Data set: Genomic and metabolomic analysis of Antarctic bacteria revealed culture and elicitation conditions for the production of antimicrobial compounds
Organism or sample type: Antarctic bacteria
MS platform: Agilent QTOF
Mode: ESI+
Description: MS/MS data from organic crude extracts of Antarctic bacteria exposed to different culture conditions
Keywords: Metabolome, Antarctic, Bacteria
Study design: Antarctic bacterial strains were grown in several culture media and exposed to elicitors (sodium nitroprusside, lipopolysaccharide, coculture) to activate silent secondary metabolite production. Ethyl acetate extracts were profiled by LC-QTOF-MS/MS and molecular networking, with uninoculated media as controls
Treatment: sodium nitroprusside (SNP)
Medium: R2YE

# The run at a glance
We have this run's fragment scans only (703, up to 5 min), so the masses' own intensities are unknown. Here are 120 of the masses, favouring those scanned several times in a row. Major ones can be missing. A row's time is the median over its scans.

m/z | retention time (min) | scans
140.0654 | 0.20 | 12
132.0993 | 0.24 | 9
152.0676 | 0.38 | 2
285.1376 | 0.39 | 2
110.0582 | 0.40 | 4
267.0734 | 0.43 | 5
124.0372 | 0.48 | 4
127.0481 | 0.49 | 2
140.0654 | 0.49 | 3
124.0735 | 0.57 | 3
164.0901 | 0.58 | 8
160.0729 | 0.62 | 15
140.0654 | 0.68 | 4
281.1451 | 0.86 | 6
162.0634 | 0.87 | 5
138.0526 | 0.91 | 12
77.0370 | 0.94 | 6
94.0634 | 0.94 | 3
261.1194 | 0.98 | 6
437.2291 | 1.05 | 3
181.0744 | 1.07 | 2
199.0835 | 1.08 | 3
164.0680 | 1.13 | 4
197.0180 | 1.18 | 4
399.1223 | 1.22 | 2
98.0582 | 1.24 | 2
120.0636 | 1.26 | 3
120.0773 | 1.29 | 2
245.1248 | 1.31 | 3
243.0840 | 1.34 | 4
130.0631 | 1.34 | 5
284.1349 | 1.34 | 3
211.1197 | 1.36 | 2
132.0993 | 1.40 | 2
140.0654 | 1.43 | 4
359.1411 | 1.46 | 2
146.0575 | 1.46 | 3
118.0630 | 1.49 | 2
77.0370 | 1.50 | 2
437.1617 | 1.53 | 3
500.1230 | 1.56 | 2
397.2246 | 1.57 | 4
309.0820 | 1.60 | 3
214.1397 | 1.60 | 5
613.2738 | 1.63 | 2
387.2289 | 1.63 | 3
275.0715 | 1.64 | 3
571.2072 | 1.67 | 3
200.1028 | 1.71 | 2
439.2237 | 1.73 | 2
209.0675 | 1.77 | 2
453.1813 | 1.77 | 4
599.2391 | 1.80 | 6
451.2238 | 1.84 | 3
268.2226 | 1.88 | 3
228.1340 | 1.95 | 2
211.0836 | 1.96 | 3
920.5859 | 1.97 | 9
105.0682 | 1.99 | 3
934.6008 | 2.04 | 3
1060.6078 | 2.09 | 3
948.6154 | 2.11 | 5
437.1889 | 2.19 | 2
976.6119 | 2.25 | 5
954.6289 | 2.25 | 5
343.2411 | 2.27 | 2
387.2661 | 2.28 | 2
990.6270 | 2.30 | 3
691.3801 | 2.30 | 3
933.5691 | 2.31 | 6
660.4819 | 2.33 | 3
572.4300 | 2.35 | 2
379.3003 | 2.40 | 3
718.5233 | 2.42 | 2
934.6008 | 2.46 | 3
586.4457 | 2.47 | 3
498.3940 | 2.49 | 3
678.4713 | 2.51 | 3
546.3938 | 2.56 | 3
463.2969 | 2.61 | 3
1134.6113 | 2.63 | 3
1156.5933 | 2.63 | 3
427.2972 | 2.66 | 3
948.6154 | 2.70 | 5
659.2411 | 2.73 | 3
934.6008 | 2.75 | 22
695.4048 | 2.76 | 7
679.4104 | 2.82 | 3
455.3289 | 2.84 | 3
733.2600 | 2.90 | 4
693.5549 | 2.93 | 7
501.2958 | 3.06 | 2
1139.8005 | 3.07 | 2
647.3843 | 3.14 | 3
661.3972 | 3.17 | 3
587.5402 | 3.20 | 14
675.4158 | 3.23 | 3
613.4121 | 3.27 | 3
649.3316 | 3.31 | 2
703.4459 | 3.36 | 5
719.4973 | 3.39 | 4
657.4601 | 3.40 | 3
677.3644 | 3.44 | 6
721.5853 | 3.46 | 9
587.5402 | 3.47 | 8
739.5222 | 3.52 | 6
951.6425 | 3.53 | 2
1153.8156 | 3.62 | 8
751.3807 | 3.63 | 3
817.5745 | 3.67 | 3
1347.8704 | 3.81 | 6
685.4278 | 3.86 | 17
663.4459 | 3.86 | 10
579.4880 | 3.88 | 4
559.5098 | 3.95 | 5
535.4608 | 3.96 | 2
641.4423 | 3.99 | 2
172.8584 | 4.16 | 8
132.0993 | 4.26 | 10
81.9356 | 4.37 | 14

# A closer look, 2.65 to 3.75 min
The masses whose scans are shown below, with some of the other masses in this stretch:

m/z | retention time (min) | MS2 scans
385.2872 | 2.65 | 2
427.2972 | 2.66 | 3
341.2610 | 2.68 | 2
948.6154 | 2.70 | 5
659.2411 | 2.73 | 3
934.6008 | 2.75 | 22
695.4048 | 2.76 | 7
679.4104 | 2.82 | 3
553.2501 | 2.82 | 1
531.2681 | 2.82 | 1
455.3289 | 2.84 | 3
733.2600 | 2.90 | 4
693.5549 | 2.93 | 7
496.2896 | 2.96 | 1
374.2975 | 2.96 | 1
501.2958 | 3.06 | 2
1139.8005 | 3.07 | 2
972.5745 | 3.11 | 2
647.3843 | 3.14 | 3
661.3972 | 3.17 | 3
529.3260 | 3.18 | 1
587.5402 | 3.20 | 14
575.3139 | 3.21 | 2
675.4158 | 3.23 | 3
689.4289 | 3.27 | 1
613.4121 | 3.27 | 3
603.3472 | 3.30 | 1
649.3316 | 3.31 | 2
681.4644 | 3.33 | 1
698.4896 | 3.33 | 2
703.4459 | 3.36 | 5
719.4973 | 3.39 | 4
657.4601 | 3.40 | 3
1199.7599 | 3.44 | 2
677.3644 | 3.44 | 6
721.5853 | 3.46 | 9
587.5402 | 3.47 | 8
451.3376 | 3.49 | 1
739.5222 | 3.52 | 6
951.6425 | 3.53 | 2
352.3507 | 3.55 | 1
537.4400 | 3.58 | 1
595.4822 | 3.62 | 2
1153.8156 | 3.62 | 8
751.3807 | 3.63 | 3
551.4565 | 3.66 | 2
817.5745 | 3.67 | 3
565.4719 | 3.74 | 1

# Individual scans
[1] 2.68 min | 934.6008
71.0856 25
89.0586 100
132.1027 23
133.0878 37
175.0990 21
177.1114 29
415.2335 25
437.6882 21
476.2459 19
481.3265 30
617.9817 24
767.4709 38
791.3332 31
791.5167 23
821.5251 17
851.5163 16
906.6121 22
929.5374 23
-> Mass differences fit CO to 906.6121. Fragments with one fitting formula: 132.1027 C6H14NO2+, 89.0586 C4H9O2+, 71.0856 C5H11+. Commonly read as 89.0586 (polyethylene glycol unit), though other structures fit.

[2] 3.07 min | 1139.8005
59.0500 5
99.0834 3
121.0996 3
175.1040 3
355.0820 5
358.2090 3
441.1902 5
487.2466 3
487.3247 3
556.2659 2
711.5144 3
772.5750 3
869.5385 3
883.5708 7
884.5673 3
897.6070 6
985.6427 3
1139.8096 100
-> Fragments with one fitting formula: 59.0500 C3H7O+.

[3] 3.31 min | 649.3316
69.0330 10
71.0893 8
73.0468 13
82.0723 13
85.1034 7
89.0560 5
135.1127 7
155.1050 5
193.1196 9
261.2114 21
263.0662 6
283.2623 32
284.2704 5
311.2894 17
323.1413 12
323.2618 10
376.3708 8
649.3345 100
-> Unassigned.

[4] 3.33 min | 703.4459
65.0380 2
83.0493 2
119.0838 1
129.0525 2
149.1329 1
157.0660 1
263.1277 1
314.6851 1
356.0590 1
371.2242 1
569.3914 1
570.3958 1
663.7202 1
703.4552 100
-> Likely formula C42H64O7 ([M+Na]+, ion C42H64NaO7+). This scan alone may not settle the call.
Ranked candidates for C42H64O7 [M+Na]+:
CCCCCCCCCCCCCCCCCC(=O)OCC(O)C1OC(c2ccc(C)c(C)c2)OC2COC(c3ccc(C)c(C)c3)OC21 31%
something else 69%
Assigned peaks:
703.4552 C42H64NaO7+ (precursor)
371.2242 C23H31O4+
263.1277 C15H19O4+
149.1329 C11H17+
129.0525 C4H10NaO3+
83.0493 C5H7O+
65.0380 C5H5+

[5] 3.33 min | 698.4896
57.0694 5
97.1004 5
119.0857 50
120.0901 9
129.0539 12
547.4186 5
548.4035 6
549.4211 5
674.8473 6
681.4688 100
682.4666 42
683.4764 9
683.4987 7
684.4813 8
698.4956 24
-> Appears at about the same time as scan 4, and the two masses fit one molecule, C42H64O7, as [M+Na]+ there and [M+NH4]+ here. The ion is then C42H68NO7+.
Assigned peaks:
698.4956 C42H68NO7+ (precursor)
684.4813 C41H66NO7+ (loss of CH2)
682.4666 C41H64NO7+ (loss of CH4)
681.4688 C42H65O7+ (loss of NH3)
548.4035 C36H54NO3+
129.0539 C6H9O3+
119.0857 C9H11+
97.1004 C7H13+
57.0694 C4H9+

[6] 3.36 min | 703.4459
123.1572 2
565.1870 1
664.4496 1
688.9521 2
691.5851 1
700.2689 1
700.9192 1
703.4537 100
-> Best ion formula, uncertain: C42H64NaO7+. This scan alone may not settle the call.

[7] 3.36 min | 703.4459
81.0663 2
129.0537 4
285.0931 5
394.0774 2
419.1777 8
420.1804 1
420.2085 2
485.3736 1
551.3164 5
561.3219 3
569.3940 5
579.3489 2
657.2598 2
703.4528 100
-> Best ion formula, uncertain: C42H64NaO7+. This scan alone may not settle the call.
Ranked candidates for C42H64O7 [M+Na]+:
CCCCCCCCCCCCCCCCCC(=O)OCC(O)C1OC(c2ccc(C)c(C)c2)OC2COC(c3ccc(C)c(C)c3)OC21 31%
something else 69%
Assigned peaks:
703.4528 C42H64NaO7+ (precursor)
561.3219 C33H46NaO6+
419.1777 C24H28NaO5+
129.0537 C6H9O3+

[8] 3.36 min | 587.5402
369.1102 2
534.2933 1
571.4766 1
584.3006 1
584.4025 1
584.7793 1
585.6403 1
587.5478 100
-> Best ion formula, uncertain: C36H72N2NaO2+. This ion alone may not settle the call.

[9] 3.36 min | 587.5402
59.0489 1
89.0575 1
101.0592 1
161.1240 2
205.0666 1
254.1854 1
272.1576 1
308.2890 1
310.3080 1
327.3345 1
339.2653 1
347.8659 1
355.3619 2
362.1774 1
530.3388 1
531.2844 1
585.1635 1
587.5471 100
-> Best ion formula, uncertain: C36H72N2NaO2+. This ion alone may not settle the call.

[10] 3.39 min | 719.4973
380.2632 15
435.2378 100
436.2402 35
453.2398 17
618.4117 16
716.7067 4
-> Tentative formulas, best first: C42H72O7P+, score 0.11.

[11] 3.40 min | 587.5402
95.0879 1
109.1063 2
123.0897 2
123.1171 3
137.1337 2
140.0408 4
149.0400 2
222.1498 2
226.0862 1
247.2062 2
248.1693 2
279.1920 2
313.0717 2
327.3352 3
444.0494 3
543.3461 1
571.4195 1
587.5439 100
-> Best ion formula, uncertain: C36H72N2NaO2+. This ion alone may not settle the call.

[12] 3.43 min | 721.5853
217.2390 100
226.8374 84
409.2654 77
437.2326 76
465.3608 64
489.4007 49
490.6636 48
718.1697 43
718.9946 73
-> Best ion formula, uncertain: C51H77O2+. This scan alone may not settle the call.

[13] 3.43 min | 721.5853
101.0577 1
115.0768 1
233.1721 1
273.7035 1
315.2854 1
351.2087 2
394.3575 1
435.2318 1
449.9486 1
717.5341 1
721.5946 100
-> Best ion formula, uncertain: C51H77O2+. This scan alone may not settle the call.

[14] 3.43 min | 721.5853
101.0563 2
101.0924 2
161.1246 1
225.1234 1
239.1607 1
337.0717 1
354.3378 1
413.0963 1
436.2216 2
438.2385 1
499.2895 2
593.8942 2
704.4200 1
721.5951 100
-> Best ion formula, uncertain: C51H77O2+. This scan alone may not settle the call.

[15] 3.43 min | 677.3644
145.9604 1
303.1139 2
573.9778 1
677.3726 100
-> Best ion formula, uncertain: C41H49N4O5+. This scan alone may not settle the call.

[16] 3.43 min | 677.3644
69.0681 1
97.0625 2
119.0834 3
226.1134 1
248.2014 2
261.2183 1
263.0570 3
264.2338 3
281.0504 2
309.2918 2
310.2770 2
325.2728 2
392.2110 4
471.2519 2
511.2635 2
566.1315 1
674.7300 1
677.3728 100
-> Best ion formula, uncertain: C41H49N4O5+. This scan alone may not settle the call.
Assigned peaks:
677.3728 C41H49N4O5+ (precursor)
392.2110 C27H26N3+
325.2728 C20H37O3+
309.2918 C19H37N2O+
264.2338 C17H30NO+
248.2014 C16H26NO+
69.0681 C5H9+

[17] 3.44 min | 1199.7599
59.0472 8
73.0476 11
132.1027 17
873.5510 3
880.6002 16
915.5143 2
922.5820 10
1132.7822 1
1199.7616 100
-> The ion is C73H108NaO12+. This scan alone may not settle the call.

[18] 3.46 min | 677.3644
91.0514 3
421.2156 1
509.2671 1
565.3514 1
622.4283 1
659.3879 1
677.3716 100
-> Best ion formula, uncertain: C41H49N4O5+. This scan alone may not settle the call.
Assigned peaks:
677.3716 C41H49N4O5+ (precursor)
565.3514 C36H45N4O2+
509.2671 C34H37O4+
421.2156 C30H29O2+
91.0514 C2H7N2O2+

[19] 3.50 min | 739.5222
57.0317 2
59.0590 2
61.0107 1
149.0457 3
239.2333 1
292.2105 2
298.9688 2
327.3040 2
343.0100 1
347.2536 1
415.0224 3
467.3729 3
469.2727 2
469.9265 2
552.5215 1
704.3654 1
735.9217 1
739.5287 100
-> Fragments with one fitting formula: 59.0590 C2H7N2+, 57.0317 C3H5O+.

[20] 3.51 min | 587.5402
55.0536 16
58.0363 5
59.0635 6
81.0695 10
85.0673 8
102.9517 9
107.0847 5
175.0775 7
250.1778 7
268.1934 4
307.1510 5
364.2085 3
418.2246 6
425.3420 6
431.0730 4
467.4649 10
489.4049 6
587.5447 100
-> Fragments with one fitting formula: 55.0536 C4H7+.

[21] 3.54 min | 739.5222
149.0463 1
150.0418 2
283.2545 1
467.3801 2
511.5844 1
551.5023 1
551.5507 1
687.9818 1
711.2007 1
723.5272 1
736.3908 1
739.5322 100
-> Best ion formula, uncertain: C44H71N2O7+. This ion alone may not settle the call.

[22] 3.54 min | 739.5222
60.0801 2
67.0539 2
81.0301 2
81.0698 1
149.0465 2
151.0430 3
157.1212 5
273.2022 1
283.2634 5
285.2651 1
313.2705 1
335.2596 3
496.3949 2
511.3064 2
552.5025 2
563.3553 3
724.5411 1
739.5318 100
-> Fragments with one fitting formula: 81.0698 C6H9+, 60.0801 C3H10N+.

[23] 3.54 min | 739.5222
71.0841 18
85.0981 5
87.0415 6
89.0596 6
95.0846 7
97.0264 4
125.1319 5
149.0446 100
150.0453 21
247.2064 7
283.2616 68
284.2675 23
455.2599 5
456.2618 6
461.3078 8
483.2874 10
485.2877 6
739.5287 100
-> Fragments with one fitting formula: 89.0596 C4H9O2+, 71.0841 C5H11+.

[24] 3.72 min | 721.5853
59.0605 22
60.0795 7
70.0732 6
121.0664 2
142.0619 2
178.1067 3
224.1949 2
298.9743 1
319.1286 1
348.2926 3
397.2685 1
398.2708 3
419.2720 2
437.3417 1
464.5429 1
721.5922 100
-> Fragments with one fitting formula: 60.0795 C3H10N+, 59.0605 C2H7N2+.

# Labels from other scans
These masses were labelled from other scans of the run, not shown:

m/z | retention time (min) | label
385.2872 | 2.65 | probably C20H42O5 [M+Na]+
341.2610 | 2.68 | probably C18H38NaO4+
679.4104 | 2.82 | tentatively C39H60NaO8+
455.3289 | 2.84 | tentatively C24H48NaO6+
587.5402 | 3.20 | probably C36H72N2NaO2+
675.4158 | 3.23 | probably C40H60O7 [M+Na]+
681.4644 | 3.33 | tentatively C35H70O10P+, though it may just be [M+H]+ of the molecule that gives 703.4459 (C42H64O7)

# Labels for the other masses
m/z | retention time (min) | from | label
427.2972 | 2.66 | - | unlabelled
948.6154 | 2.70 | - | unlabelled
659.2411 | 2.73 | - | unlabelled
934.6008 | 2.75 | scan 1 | unlabelled
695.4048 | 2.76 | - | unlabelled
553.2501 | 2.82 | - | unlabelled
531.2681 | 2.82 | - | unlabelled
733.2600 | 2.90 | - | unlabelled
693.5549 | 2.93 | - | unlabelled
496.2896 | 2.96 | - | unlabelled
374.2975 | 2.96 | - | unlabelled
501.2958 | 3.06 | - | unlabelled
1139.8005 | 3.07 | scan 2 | unlabelled
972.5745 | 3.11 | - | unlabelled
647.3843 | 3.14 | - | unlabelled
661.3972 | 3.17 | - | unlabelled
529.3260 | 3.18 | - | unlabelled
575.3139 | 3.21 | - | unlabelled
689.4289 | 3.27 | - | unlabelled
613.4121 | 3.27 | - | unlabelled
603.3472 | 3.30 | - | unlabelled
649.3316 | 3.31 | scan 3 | unlabelled
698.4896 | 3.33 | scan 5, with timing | probably [M+NH4]+ of the molecule that gives 703.4459 (C42H64O7)
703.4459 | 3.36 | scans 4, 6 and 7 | probably C42H64O7 [M+Na]+
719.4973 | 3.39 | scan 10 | unlabelled
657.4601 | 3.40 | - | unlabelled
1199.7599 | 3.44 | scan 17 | probably C73H108NaO12+
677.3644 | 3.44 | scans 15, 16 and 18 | tentatively C41H49N4O5+
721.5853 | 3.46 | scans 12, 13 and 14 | tentatively C51H77O2+
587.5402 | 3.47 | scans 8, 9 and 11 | tentatively C36H72N2NaO2+
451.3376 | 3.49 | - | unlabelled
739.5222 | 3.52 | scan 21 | tentatively C44H71N2O7+
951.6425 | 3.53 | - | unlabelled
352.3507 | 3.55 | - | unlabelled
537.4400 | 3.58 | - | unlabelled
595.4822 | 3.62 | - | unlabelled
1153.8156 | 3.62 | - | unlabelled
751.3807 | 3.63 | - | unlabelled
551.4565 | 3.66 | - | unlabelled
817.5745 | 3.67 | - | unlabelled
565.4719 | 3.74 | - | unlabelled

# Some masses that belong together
- At 3.36 min, 2 masses probably come from one molecule, C42H64O7: 703.4459 [M+Na]+ and 698.4896 [M+NH4]+.